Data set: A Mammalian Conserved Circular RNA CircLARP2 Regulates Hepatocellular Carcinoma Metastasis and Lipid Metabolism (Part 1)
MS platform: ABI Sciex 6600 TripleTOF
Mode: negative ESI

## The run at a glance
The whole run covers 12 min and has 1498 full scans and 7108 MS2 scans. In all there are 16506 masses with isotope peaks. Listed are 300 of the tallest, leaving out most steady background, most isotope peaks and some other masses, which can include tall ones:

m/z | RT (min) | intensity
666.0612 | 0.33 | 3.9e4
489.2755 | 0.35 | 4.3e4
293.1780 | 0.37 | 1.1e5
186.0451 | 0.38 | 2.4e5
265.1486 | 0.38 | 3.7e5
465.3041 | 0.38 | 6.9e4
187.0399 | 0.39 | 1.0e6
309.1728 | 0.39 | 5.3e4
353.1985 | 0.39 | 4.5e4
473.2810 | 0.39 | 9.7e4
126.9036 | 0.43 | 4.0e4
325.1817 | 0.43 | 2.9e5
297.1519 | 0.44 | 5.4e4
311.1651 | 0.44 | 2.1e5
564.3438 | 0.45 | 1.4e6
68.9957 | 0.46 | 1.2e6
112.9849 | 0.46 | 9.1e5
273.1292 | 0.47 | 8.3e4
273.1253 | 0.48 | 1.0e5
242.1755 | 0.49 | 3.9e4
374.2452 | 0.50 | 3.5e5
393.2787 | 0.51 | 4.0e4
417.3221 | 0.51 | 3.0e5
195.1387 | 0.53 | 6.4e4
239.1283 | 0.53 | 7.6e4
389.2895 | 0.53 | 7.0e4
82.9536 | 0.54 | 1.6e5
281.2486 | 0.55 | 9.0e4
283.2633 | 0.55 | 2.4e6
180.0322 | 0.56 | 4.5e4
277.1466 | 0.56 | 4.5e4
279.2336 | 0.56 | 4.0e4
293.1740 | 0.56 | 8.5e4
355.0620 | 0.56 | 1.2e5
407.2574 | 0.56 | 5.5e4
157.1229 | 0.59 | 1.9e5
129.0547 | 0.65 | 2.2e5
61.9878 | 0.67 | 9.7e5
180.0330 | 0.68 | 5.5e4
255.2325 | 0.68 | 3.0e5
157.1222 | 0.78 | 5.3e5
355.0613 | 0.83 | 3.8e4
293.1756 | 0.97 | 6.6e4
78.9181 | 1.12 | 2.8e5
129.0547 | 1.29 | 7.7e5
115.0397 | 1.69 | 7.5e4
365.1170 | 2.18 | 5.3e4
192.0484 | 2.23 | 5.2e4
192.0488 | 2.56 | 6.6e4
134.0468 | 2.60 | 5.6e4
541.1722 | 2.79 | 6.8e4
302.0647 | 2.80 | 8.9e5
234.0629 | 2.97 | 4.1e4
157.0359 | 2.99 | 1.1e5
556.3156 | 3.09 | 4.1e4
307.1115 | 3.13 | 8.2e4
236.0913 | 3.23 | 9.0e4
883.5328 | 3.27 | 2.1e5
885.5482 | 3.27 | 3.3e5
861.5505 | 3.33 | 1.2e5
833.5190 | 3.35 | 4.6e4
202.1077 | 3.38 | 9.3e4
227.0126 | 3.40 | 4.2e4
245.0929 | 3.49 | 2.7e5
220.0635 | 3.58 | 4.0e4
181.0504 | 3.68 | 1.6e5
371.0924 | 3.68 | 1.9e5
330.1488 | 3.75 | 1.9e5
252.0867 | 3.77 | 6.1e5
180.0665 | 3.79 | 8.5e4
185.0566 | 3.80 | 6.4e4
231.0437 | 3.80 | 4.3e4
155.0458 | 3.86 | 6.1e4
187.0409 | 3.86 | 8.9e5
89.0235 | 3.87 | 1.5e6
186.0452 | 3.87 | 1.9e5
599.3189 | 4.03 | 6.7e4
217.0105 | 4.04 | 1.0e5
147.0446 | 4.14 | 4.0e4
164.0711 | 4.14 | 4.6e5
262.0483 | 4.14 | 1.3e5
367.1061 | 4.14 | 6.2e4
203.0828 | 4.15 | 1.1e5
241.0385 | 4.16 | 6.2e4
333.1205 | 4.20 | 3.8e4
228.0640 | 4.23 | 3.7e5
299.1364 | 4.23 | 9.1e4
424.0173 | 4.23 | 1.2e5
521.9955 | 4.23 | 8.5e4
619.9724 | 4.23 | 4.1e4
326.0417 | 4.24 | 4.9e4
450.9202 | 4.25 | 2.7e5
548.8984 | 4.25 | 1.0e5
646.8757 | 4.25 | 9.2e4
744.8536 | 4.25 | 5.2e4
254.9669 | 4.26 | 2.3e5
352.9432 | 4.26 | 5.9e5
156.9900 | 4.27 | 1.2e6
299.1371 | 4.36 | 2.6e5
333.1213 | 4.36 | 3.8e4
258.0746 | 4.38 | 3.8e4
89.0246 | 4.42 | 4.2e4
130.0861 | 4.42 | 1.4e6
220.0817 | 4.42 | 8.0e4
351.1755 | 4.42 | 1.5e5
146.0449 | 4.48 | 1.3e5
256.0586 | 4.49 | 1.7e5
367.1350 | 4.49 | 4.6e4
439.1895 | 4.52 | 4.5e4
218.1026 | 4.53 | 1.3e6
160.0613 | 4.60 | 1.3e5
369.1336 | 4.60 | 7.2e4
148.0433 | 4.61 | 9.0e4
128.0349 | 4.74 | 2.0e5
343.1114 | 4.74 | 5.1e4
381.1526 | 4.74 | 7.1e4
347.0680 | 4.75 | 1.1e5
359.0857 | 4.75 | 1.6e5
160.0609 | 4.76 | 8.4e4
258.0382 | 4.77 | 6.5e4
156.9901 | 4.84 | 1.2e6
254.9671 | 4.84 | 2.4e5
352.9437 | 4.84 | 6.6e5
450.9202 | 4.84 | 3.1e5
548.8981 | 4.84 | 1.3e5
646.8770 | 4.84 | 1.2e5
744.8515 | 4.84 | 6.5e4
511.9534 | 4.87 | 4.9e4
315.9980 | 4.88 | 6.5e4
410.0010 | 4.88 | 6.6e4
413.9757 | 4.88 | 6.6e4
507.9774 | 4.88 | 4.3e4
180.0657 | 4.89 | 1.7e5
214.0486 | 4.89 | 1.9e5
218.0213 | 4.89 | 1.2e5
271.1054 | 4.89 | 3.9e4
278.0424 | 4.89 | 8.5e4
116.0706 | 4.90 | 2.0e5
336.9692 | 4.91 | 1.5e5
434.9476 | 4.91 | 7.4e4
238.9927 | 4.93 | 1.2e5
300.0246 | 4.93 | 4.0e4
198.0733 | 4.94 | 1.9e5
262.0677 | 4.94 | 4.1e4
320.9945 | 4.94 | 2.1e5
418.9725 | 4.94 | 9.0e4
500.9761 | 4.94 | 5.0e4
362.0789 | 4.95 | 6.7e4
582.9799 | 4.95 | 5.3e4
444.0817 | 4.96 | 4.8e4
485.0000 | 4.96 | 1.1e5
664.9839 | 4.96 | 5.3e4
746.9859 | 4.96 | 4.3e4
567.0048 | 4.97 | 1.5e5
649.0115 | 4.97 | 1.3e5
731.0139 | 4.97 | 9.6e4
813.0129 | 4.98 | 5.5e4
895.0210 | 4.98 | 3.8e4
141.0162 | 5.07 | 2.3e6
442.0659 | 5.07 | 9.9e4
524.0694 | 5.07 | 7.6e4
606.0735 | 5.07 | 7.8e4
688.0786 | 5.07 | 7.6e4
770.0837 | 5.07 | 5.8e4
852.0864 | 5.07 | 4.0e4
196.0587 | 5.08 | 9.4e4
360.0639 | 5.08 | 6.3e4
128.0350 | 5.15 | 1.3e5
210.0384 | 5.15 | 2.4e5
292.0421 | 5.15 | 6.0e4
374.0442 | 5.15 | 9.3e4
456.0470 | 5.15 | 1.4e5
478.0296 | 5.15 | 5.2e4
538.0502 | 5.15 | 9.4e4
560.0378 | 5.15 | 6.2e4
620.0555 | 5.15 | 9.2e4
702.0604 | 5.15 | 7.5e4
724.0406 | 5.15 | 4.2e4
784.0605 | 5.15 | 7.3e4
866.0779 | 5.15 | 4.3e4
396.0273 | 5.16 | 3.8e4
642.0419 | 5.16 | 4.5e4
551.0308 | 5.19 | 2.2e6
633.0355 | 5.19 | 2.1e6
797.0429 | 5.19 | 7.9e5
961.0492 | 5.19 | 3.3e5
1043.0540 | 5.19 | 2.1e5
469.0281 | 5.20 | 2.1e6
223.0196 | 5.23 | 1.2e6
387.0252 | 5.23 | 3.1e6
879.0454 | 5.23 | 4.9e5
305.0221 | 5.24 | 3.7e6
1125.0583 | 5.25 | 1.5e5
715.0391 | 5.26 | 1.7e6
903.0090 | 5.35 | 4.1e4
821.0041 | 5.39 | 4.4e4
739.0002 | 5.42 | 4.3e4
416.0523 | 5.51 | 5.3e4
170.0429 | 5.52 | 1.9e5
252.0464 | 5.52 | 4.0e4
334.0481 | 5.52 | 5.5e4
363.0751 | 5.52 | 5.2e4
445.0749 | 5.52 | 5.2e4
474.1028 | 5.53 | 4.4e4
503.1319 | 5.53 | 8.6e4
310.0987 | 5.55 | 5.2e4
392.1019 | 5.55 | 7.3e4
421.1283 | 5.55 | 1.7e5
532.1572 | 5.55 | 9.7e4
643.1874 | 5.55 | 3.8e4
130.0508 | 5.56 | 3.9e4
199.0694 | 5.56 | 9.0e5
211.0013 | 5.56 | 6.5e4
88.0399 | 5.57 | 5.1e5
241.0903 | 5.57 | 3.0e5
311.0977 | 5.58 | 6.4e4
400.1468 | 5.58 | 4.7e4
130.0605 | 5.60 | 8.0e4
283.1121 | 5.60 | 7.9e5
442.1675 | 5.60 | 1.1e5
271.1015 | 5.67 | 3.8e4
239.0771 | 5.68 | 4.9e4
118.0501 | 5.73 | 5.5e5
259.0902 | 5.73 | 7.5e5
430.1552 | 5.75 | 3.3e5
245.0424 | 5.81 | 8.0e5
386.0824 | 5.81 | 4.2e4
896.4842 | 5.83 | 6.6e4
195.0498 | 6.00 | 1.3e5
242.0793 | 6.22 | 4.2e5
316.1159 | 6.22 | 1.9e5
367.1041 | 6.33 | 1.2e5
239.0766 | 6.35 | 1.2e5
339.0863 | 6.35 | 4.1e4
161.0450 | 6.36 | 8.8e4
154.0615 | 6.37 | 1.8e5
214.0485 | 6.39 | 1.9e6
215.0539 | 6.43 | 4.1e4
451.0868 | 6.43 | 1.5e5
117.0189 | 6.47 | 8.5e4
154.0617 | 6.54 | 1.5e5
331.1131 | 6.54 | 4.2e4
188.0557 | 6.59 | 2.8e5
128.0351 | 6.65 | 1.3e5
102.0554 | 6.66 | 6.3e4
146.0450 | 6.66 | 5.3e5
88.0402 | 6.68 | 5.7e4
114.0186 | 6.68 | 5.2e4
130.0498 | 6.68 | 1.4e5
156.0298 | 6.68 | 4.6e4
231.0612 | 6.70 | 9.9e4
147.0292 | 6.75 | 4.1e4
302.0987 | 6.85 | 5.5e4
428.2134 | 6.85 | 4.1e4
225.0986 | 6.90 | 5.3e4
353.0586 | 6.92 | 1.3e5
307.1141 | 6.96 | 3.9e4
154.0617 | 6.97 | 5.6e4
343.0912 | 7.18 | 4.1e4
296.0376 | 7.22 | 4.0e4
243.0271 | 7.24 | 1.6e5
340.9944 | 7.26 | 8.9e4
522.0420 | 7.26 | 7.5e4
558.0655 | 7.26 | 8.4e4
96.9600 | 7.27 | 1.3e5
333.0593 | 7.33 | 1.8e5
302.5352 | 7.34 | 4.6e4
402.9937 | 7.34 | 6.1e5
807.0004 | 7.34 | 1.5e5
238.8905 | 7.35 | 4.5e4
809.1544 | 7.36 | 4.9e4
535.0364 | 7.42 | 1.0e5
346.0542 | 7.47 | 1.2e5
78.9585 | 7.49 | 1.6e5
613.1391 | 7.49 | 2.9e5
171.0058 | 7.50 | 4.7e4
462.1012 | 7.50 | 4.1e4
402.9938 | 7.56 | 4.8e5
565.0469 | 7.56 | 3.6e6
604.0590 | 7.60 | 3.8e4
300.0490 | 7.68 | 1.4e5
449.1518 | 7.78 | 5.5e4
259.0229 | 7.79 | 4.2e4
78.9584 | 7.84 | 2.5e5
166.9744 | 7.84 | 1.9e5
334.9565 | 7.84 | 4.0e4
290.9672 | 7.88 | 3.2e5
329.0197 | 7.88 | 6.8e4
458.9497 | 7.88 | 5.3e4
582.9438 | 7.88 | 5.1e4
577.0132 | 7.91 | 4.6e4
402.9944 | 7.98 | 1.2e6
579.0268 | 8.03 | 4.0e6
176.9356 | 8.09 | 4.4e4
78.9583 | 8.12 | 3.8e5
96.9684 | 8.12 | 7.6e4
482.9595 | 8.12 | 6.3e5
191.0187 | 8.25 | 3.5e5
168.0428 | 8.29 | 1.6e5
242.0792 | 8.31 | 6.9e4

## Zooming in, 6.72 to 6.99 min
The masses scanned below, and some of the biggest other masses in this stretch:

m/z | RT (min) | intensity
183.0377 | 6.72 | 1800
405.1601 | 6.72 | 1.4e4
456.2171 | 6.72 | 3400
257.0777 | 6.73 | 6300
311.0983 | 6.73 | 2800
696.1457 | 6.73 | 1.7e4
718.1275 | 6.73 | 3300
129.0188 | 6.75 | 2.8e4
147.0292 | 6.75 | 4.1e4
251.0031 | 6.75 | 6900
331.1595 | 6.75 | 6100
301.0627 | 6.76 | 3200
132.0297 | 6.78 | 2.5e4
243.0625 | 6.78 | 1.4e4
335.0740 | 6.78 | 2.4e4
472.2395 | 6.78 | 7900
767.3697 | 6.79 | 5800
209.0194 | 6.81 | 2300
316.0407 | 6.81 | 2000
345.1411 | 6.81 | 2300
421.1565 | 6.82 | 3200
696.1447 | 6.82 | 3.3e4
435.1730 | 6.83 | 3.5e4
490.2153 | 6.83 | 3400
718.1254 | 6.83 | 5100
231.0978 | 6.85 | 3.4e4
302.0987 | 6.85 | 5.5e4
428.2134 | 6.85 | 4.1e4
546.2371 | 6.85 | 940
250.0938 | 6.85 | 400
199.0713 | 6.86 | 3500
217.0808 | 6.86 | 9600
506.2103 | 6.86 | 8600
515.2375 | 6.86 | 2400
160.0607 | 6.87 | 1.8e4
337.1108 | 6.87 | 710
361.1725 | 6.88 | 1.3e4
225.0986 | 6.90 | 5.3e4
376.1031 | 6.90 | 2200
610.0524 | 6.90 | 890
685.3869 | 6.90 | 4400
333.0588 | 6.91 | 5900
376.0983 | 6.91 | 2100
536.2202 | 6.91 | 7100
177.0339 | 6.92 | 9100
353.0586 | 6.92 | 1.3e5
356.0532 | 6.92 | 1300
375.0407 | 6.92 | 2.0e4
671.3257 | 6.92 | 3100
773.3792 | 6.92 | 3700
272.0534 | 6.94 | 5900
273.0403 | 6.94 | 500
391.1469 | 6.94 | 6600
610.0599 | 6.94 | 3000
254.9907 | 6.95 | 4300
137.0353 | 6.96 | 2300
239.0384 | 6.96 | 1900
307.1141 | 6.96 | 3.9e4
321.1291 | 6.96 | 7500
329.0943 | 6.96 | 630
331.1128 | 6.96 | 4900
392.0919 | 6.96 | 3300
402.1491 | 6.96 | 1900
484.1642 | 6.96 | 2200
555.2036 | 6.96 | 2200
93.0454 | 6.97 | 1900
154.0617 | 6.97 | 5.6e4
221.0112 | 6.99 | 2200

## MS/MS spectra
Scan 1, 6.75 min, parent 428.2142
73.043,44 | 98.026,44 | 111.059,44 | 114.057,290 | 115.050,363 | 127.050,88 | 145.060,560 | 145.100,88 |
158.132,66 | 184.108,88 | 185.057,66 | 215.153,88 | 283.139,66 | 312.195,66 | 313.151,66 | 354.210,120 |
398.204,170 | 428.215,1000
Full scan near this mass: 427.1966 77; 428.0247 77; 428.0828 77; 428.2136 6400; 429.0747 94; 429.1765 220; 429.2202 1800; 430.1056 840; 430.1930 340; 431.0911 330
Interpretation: Likely formula C18H31N5O7 ([M-H]-, ion C18H30N5O7-). A better scan would help confirm this.
Fragment ions:
m/z 428.215 C18H30N5O7- (precursor)
m/z 398.204 C17H28N5O6- (loss of CH2O)
m/z 313.151 C13H21N4O5- (loss of C5H9NO2)
m/z 312.195 C15H26N3O4- (loss of C3H4N2O3)
m/z 185.057 C7H9N2O4-
m/z 184.108 C8H14N3O2-
m/z 127.050 C5H7N2O2-
m/z 114.057 C5H8NO2-
m/z 98.026 C4H4NO2-

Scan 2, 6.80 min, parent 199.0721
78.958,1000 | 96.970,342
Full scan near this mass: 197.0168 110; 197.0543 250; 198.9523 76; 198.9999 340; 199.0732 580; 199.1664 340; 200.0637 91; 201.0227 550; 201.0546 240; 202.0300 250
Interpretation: Composition C8H11N2O4-; not identified further. May be an in-source fragment. Much of the strong signal is not assigned to this ion. The spectrum may be mixed.

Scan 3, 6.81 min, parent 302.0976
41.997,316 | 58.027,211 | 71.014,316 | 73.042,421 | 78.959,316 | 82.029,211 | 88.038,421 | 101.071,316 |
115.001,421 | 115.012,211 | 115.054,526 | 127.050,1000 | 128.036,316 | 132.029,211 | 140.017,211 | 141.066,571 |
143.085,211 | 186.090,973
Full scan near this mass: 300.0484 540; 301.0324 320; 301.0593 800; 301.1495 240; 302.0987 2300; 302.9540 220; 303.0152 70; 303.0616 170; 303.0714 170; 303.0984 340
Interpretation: Likely formula C11H17N3O7 ([M-H]-, ion C11H16N3O7-). Likely class: Carboxylic acids and derivatives.
Structure candidates for C11H17N3O7 [M-H]-, most likely first:
CC(=O)NC(CCC(N)=O)C(=O)NC(CC(=O)O)C(=O)O (in silico) (0.21)
none of these (0.79)
Fragment ions:
m/z 141.066 C6H9N2O2- (loss of C5H7NO5)
m/z 128.036 C5H6NO3- (loss of C6H10N2O4)
m/z 127.050 C5H7N2O2- (loss of C6H9NO5)
m/z 115.054 C9H7- (loss of C2H9N3O7)
m/z 101.071 C4H9N2O-
m/z 82.029 C4H4NO-
m/z 71.014 C3H3O2-

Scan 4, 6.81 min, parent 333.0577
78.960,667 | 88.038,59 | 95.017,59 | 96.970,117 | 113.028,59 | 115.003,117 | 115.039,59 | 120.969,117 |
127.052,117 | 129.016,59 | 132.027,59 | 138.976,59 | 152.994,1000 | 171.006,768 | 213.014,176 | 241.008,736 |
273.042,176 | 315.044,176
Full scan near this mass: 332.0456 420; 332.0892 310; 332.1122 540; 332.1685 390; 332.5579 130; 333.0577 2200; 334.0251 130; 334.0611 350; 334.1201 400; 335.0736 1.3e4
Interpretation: Likely formula C9H19O11P ([M-H]-, ion C9H18O11P-). Much of the strong signal is not assigned to this ion.

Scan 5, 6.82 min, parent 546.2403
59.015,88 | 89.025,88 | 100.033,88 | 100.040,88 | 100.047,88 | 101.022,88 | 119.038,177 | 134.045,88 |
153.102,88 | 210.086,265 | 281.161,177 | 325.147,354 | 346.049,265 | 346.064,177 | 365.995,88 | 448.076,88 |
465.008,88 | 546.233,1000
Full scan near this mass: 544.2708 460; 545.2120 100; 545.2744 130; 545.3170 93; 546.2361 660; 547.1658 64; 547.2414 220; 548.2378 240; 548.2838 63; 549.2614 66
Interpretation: Low-mass fragments fit 89.025 C3H5O3-, 59.015 C2H3O2-. No formula scored well. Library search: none.

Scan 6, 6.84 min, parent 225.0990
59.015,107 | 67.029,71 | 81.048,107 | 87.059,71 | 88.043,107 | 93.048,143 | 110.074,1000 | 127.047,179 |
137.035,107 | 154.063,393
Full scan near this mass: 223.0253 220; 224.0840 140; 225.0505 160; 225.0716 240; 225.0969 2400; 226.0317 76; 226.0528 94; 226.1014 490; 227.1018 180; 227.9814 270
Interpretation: Composition C9H13N4O3-; not identified further. Likely class: Carboxylic acids and derivatives.
Fragment ions:
m/z 154.063 C6H8N3O2- (loss of C3H5NO)
m/z 137.035 C6H5N2O2- (loss of C3H8N2O)
m/z 67.029 C3H3N2- (loss of C6H10N2O3)
m/z 59.015 C2H3O2- (loss of C7H10N4O)

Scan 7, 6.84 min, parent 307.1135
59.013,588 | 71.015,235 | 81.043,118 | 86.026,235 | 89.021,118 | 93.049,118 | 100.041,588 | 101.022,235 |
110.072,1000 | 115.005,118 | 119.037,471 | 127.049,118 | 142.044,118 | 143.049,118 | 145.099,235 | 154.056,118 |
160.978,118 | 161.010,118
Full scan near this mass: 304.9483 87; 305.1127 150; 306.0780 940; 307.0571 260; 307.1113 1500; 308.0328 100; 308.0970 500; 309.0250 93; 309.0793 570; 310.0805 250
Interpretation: Likely formula C11H20N2O8 ([M-H]-, ion C11H19N2O8-). A better scan would help confirm this.
Structure candidates, most likely first:
Tn Antigen, CC(=O)NC1C(OCC(N)C(=O)O)OC(CO)C(O)C1O as [M-H]- (0.16)
CC(=O)NC1C(O)OC(CO)C(NC(C)=O)C1O as [M+HCOO]- (0.06)
none of these (0.78)
Fragment ions:
m/z 161.010 C5H5O6- (loss of C6H14N2O2)
m/z 145.099 C6H13N2O2- (loss of C5H6O6)
m/z 143.049 C10H7O-
m/z 115.005 C4H3O4- (loss of C7H16N2O4)
m/z 100.041 C4H6NO2-
m/z 71.015 C3H3O2-
m/z 59.013 C2H3O2-

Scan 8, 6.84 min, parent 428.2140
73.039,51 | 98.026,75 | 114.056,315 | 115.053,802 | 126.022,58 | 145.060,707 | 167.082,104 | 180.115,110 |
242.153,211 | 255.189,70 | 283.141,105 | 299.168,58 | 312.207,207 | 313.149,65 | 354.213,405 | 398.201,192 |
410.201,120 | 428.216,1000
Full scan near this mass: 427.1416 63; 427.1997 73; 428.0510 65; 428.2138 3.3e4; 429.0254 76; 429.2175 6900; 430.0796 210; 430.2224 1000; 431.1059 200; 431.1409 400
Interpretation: Likely formula C18H31N5O7 ([M-H]-, ion C18H30N5O7-). A better scan would help confirm this.
Fragment ions:
m/z 428.216 C18H30N5O7- (precursor)
m/z 410.201 C18H28N5O6- (loss of H2O)
m/z 398.201 C17H28N5O6- (loss of CH2O)
m/z 354.213 C16H28N5O4- (loss of C2H2O3)
m/z 313.149 C13H21N4O5- (loss of C5H9NO2)
m/z 283.141 C12H19N4O4- (loss of C6H11NO3)
m/z 180.115 C9H14N3O-
m/z 167.082 C8H11N2O2-
m/z 114.056 C5H8NO2-

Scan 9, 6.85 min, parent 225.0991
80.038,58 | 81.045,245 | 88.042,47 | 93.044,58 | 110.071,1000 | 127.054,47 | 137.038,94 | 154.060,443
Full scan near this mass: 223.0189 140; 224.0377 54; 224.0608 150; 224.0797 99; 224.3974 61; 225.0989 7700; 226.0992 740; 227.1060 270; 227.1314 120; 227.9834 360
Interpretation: Composition C9H13N4O3-; not identified further. A better scan would help confirm this.

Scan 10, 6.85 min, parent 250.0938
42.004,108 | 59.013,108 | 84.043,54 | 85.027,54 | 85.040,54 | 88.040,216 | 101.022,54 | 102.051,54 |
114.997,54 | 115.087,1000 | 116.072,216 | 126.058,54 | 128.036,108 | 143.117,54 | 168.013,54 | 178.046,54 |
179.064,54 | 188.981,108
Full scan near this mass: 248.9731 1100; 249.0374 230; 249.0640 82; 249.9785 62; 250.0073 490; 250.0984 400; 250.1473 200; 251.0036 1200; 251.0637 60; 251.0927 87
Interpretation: Best ion formula, uncertain: C9H16NO7-. This ion alone may not settle the call. Much of the strong signal is not assigned to this ion.

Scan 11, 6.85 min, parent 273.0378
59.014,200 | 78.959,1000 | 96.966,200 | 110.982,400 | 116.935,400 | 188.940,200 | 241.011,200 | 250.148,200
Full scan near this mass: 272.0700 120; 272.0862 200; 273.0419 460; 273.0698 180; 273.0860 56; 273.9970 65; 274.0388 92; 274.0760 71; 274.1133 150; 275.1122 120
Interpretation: Likely formula C7H15O9P ([M-H]-, ion C7H14O9P-).
Structure candidates for C7H15O9P [M-H]-, most likely first:
O=P(O)(O)OCC1OC(CO)C(O)C(O)C1O (0.27)
COP(=O)(O)OCC1OC(O)C(O)C(O)C1O (0.18)
COC1OC(COP(=O)(O)O)C(O)C(O)C1O (0.08)
none of these (0.47)
Fragment ions:
m/z 241.011 C6H10O8P- (loss of CH4O)
m/z 78.959 O3P- (loss of C7H14O6)
m/z 59.014 C2H3O2-

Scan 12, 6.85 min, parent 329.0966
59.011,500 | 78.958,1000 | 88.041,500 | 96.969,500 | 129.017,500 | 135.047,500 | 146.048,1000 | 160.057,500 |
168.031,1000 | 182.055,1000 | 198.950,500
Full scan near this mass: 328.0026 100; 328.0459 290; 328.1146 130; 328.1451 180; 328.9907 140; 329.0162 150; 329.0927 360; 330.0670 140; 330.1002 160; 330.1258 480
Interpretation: Elutes with scan 7, and the two masses fit one molecule, C11H20N2O8, as [M-H]- there and [M+Na-2H]- here. So this ion is probably C11H18N2NaO8-.
Fragment ions:
m/z 198.950 C4NaO8- (loss of C7H18N2)
m/z 168.031 C7H6NO4-
m/z 129.017 C3H6NaO4-
m/z 88.041 C3H6NO2-

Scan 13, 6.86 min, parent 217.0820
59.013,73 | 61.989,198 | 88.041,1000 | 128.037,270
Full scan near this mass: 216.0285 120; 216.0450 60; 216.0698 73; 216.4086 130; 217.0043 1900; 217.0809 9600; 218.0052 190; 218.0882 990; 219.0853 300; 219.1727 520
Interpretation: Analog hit: Glu-Gln | NC(=O)CCC(NC(=O)C(N)CCC(=O)O)C(=O)O | [M-H]- | delta -57.0215 | -C2H3NO. Ion C8H13N2O5-, neutral C8H14N2O5. The link is tentative.
Fragment ions:
m/z 88.041 C3H6NO2- (loss of C5H7NO3)

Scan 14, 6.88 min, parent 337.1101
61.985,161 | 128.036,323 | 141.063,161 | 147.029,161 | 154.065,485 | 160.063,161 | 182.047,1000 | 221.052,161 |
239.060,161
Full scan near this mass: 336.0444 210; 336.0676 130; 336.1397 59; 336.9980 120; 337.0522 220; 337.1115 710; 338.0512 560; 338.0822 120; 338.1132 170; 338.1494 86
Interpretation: Best ion formula, uncertain: C13H17N6O3S-. This ion alone may not settle the call.
Fragment ions:
m/z 239.060 C9H11N4O2S- (loss of C4H6N2O)
m/z 160.063 C7H6N5- (loss of C6H11NO3S)
m/z 128.036 C5H6NO3-

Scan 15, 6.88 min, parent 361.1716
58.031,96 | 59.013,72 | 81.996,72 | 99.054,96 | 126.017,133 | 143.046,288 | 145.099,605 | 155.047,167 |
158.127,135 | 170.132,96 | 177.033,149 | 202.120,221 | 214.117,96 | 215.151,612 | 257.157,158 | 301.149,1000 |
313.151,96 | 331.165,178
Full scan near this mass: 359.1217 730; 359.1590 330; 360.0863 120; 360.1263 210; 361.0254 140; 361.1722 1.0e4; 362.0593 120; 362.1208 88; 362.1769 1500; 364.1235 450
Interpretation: Composition C14H25N4O7-; not identified further. Likely class: Polypeptides.
Fragment ions:
m/z 331.165 C13H23N4O6- (loss of CH2O)
m/z 313.151 C13H21N4O5- (loss of CH4O2)
m/z 301.149 C12H21N4O5- (loss of C2H4O2)
m/z 215.151 C9H19N4O2- (loss of C5H6O5)
m/z 202.120 C8H16N3O3- (loss of C6H9NO4)
m/z 155.047 C6H7N2O3-
m/z 145.099 C6H13N2O2-
m/z 143.046 C5H7N2O3-

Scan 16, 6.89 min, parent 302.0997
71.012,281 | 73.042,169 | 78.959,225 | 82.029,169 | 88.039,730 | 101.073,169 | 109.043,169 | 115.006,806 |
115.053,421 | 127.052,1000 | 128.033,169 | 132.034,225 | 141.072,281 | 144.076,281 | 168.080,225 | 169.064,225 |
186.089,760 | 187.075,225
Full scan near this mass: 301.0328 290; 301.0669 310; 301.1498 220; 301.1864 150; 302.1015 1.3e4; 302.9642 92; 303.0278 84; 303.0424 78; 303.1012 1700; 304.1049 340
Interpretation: Likely formula C11H17N3O7 ([M-H]-, ion C11H16N3O7-). Likely class: Carboxylic acids and derivatives.
Structure candidates for C11H17N3O7 [M-H]-, most likely first:
CC(=O)NC(CCC(N)=O)C(=O)NC(CC(=O)O)C(=O)O (in silico) (0.21)
none of these (0.79)
Fragment ions:
m/z 186.089 C7H12N3O3- (loss of C4H4O4)
m/z 144.076 C5H10N3O2- (loss of C6H6O5)
m/z 127.052 C5H7N2O2- (loss of C6H9NO5)
m/z 101.073 C4H9N2O-
m/z 82.029 C4H4NO-

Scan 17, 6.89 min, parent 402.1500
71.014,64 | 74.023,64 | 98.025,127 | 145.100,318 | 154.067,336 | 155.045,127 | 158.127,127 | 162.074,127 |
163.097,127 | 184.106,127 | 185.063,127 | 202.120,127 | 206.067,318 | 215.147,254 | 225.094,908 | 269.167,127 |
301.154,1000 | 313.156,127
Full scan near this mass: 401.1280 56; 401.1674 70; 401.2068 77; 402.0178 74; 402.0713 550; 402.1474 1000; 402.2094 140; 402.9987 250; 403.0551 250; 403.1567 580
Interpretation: Low-mass fragments fit 98.025 C4H4NO2-, 71.014 C3H3O2-. No formula scored well. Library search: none.

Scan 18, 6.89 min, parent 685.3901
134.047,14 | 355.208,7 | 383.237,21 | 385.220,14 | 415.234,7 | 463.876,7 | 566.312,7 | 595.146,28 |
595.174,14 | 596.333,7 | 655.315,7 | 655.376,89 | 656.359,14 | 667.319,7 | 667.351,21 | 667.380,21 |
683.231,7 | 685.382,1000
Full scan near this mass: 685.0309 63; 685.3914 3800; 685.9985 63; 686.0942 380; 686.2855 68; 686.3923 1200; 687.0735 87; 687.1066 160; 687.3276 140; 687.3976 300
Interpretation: Precursor loses H2O to 667.380, CH2O to 655.376. No formula scored well. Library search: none.

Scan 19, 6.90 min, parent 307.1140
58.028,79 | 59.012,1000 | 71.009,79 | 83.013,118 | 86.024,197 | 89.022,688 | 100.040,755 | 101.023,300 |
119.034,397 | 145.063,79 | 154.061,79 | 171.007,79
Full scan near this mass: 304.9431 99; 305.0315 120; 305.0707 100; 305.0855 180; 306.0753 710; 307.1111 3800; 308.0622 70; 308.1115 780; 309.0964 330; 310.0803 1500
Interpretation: Likely formula C11H20N2O8 ([M-H]-, ion C11H19N2O8-).
Structure candidates for C11H20N2O8 [M-H]-, most likely first:
Tn Antigen, CC(=O)NC1C(OCC(N)C(=O)O)OC(CO)C(O)C1O (0.25)
none of these (0.75)
Fragment ions:
m/z 145.063 C5H9N2O3- (loss of C6H10O5)
m/z 119.034 C4H7O4- (loss of C7H12N2O4)
m/z 101.023 C4H5O3-
m/z 100.040 C4H6NO2-
m/z 86.024 C3H4NO2-
m/z 83.013 C4H3O2-

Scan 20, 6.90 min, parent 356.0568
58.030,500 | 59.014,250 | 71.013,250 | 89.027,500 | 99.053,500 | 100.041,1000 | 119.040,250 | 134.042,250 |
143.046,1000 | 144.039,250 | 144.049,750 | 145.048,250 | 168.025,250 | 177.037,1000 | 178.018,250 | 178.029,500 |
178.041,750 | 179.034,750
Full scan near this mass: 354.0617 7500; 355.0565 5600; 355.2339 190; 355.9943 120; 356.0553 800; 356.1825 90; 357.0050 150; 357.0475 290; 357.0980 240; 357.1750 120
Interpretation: Low-mass fragments fit 100.041 C4H6NO2-, 71.013 C3H3O2-, 59.014 C2H3O2-, 58.030 C2H4NO-. No formula scored well. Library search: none.

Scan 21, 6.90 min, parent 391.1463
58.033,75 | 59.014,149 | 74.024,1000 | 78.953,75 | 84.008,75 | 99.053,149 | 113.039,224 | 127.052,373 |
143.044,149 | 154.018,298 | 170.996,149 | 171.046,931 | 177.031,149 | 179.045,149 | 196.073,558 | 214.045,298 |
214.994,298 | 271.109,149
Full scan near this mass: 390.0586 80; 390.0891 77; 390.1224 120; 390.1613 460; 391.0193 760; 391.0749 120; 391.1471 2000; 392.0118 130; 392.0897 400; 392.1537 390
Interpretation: Low-mass fragments fit 84.008 C3H2NO2-, 74.024 C2H4NO2-, 59.014 C2H3O2-. No formula scored well. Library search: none.

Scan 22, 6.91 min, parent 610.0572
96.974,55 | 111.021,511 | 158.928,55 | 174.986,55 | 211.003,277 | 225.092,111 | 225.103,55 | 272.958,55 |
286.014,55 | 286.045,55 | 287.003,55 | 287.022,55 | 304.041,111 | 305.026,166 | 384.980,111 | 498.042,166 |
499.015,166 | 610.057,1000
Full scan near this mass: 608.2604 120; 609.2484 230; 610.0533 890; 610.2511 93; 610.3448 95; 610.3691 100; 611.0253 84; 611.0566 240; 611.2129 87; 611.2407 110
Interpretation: Best ion formula, uncertain: C18H22N5O15P2-.
Structure candidates for C18H23N5O15P2 [M-H]-, most likely first:
Nc1ccn(C2OC3COP(=O)(O)OC4C(COP(=O)(O)OC3C2O)OC(n2ccc(=O)[nH]c2=O)C4O)c(=O)n1 (0.20)
Nc1ccn(C2OC(COP(=O)(O)OC3C(COP(=O)=O)OC(n4ccc(=O)[nH]c4=O)C3O)C(O)C2O)c(=O)n1 (0.19)
none of these (0.61)

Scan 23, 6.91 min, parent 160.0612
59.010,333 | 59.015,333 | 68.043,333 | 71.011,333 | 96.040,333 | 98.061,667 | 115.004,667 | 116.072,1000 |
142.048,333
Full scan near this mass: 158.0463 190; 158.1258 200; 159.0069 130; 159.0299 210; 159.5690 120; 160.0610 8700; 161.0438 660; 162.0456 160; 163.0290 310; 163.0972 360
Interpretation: Composition C6H10NO4-; not identified further. Likely class: Carboxylic acids and derivatives.
Fragment ions:
m/z 116.072 C5H10NO2- (loss of CO2)
m/z 115.004 C4H3O4- (loss of C2H7N)
m/z 98.061 C5H8NO- (loss of CH2O3)
m/z 59.015 C2H3O2- (loss of C4H7NO2)

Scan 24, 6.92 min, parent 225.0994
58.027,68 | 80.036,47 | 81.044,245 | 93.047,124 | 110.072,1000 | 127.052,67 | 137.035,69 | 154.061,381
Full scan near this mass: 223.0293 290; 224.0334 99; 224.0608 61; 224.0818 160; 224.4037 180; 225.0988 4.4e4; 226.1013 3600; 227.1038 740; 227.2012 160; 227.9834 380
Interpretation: C9H14N4O3, seen as [M-H]-. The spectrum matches Carnosine, NCCC(=O)NC(Cc1c[nH]cn1)C(=O)O (MSI level 2). (Organic acids and derivatives > Peptidomimetics).
Fragment ions:
m/z 154.061 C6H8N3O2- (*NC(Cc1c[nH]cn1)C(=O)O)
m/z 137.035 C6H5N2O2- (*C(Cc1c[nH]cn1)C(=O)O)
m/z 127.052 C5H7N2O2- (loss of C4H6N2O)
m/z 110.072 C5H8N3- (loss of C4H5NO3)
m/z 93.047 C5H5N2- (loss of C4H8N2O3)
m/z 80.036 CH6NO3- (loss of C8H7N3)

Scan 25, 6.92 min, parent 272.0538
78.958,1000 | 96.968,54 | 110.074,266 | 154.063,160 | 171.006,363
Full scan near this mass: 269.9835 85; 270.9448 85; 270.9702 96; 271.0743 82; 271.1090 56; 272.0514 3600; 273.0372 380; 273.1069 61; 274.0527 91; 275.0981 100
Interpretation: Likely formula C7H16NO8P ([M-H]-, ion C7H15NO8P-).
Fragment ions:
m/z 171.006 C3H8O6P- (loss of C4H7NO2)
m/z 154.063 C4H13NO3P- (loss of C3H2O5)
m/z 78.958 O3P- (loss of C7H15NO5)

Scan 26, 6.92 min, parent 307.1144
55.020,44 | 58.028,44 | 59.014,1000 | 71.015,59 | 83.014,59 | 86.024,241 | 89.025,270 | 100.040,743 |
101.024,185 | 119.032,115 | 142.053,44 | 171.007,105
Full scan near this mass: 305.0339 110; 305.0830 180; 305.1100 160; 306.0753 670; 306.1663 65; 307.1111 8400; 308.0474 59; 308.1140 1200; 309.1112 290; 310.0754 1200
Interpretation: Likely formula C11H20N2O8 ([M-H]-, ion C11H19N2O8-). Likely class: Organooxygen compounds.
Structure candidates for C11H20N2O8 [M-H]-, most likely first:
Tn Antigen, CC(=O)NC1C(OCC(N)C(=O)O)OC(CO)C(O)C1O (0.25)
none of these (0.75)
Fragment ions:
m/z 101.024 C4H5O3-
m/z 100.040 C4H6NO2-
m/z 89.025 C3H5O3-
m/z 86.024 C3H4NO2-
m/z 83.014 C4H3O2-
m/z 71.015 C3H3O2-
m/z 59.014 C2H3O2-
m/z 55.020 C3H3O-

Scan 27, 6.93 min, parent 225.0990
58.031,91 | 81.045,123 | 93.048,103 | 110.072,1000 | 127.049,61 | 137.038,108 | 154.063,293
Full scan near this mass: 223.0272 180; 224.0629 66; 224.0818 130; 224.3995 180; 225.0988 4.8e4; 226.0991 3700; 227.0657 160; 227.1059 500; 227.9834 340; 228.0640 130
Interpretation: Neutral formula C9H14N4O3 ([M-H]-); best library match Carnosine, SMILES n1c[nH]cc1CC(NC(=O)CCN)C(=O)O. (Organic acids and derivatives > Peptidomimetics).
Fragment ions:
m/z 154.063 C6H8N3O2- (*NC(Cc1c[nH]cn1)C(=O)O)
m/z 110.072 C5H8N3- (loss of C4H5NO3)
m/z 81.045 C4H5N2- (*Cc1c[nH]cn1)
m/z 58.031 C2H4NO- (loss of C7H9N3O2)

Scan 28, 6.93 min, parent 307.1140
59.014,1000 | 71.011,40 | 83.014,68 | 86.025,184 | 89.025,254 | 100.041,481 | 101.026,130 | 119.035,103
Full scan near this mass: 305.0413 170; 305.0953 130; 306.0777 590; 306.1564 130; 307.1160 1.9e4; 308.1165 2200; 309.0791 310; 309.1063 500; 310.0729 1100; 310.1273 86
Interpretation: Likely formula C11H20N2O8 ([M-H]-, ion C11H19N2O8-). Likely class: Organooxygen compounds.
Structure candidates for C11H20N2O8 [M-H]-, most likely first:
Tn Antigen, CC(=O)NC1C(OCC(N)C(=O)O)OC(CO)C(O)C1O (0.25)
none of these (0.75)
Fragment ions:
m/z 119.035 C4H7O4- (loss of C7H12N2O4)
m/z 100.041 C4H6NO2-
m/z 89.025 C3H5O3-
m/z 86.025 C3H4NO2-
m/z 83.014 C4H3O2-
m/z 59.014 C2H3O2-

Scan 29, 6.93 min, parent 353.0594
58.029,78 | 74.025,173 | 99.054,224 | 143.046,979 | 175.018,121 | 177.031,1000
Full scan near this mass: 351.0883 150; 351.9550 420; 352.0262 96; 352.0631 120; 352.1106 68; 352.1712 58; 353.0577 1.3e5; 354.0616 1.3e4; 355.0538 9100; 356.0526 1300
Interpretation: Tentatively Cys-Gly disulfide, NC(CSSCC(N)C(=O)NCC(=O)O)C(=O)NCC(=O)O or a related isomer (C10H18N4O6S2, [M-H]-). Likely class: Carboxylic acids and derivatives.
Fragment ions:
m/z 177.031 C8H5N2O3-
m/z 175.018 C5H7N2O3S- (loss of C5H10N2O3S)
m/z 143.046 C5H7N2O3-
m/z 74.025 C2H4NO2-
m/z 58.029 C2H4NO-

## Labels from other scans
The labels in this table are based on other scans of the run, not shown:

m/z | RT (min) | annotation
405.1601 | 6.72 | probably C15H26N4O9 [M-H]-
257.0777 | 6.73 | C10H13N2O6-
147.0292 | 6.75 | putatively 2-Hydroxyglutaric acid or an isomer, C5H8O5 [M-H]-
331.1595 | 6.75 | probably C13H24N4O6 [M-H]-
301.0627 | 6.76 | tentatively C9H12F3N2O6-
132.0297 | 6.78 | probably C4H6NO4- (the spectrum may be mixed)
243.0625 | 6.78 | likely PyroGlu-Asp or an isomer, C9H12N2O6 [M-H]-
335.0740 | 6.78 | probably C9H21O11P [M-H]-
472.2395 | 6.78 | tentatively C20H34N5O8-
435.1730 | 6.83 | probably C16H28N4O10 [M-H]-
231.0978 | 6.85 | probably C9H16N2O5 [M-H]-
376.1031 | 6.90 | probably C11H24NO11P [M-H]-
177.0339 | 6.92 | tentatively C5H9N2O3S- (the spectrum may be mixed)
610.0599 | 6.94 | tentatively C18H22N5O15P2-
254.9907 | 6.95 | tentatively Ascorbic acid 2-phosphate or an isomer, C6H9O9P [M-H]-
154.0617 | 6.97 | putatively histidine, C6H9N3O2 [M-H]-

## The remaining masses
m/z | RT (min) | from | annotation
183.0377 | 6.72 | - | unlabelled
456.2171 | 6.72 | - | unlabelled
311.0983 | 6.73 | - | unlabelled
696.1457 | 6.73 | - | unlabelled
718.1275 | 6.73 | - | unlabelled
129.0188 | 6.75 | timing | probably [M-H-H2O]- of the molecule that gives 147.0292 (putatively 2-Hydroxyglutaric acid or an isomer)
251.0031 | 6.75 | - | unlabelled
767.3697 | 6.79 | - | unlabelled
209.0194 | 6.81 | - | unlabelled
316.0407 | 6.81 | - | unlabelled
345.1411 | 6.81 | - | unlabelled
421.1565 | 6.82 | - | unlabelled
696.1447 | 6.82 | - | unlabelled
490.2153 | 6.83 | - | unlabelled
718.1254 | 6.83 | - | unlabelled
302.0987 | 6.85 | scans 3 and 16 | probably C11H17N3O7 [M-H]-
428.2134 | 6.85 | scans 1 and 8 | probably C18H31N5O7 [M-H]-
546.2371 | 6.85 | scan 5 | unlabelled
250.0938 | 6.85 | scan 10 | tentatively C9H16NO7- (the spectrum may be mixed)
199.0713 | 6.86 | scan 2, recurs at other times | probably C8H11N2O4- (the spectrum may be mixed) (perhaps background, or a peak's tail)
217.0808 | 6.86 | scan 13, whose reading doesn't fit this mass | unlabelled
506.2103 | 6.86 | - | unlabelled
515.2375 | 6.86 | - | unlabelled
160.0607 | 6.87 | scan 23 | C6H10NO4-
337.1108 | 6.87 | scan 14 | tentatively C13H17N6O3S-
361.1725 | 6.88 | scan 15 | C14H25N4O7-
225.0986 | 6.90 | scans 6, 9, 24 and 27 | putatively Carnosine, C9H14N4O3 [M-H]-
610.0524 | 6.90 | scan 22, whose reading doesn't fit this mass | unlabelled
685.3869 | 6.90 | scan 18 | unlabelled
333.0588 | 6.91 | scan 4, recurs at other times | probably C9H19O11P [M-H]- (the spectrum may be mixed) (perhaps background, or a peak's tail)
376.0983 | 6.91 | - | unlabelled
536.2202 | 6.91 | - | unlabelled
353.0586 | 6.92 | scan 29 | tentatively Cys-Gly disulfide or an isomer, C10H18N4O6S2 [M-H]-
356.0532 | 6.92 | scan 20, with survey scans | probably an isotope peak of 353.0586
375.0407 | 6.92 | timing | probably [M+Na-2H]- of the molecule that gives 353.0586 (tentatively Cys-Gly disulfide or an isomer)
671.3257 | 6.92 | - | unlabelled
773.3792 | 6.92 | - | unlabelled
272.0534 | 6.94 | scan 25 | probably C7H16NO8P [M-H]-
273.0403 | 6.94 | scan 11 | probably C7H15O9P [M-H]-
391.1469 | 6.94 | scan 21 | unlabelled
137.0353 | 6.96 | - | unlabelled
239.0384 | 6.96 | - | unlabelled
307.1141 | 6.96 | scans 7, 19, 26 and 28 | probably C11H20N2O8 [M-H]-
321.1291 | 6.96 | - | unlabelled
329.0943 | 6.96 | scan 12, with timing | probably [M+Na-2H]- of the molecule that gives 307.1141 (C11H20N2O8)
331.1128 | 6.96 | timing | probably [2M+Na-2H]- of the molecule that gives 154.0617 (putatively histidine)
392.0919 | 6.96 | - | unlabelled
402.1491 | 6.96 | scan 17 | unlabelled
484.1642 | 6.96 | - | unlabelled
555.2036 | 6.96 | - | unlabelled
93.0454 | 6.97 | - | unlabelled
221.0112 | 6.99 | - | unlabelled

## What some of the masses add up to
- At 6.75 min, 2 masses probably come from one molecule, putatively 2-Hydroxyglutaric acid or an isomer (C5H8O5): 147.0292 [M-H]- and 129.0188 [M-H-H2O]-.
- At 6.92 min, 2 masses probably come from one molecule, tentatively Cys-Gly disulfide or an isomer (C10H18N4O6S2): 353.0586 [M-H]- and 375.0407 [M+Na-2H]-.
- At 6.96 min, 2 masses probably come from one molecule, C11H20N2O8: 307.1141 [M-H]- and 329.0943 [M+Na-2H]-.
- At 6.97 min, 2 masses probably come from one molecule, putatively histidine (C6H9N3O2): 154.0617 [M-H]- and 331.1128 [2M+Na-2H]-.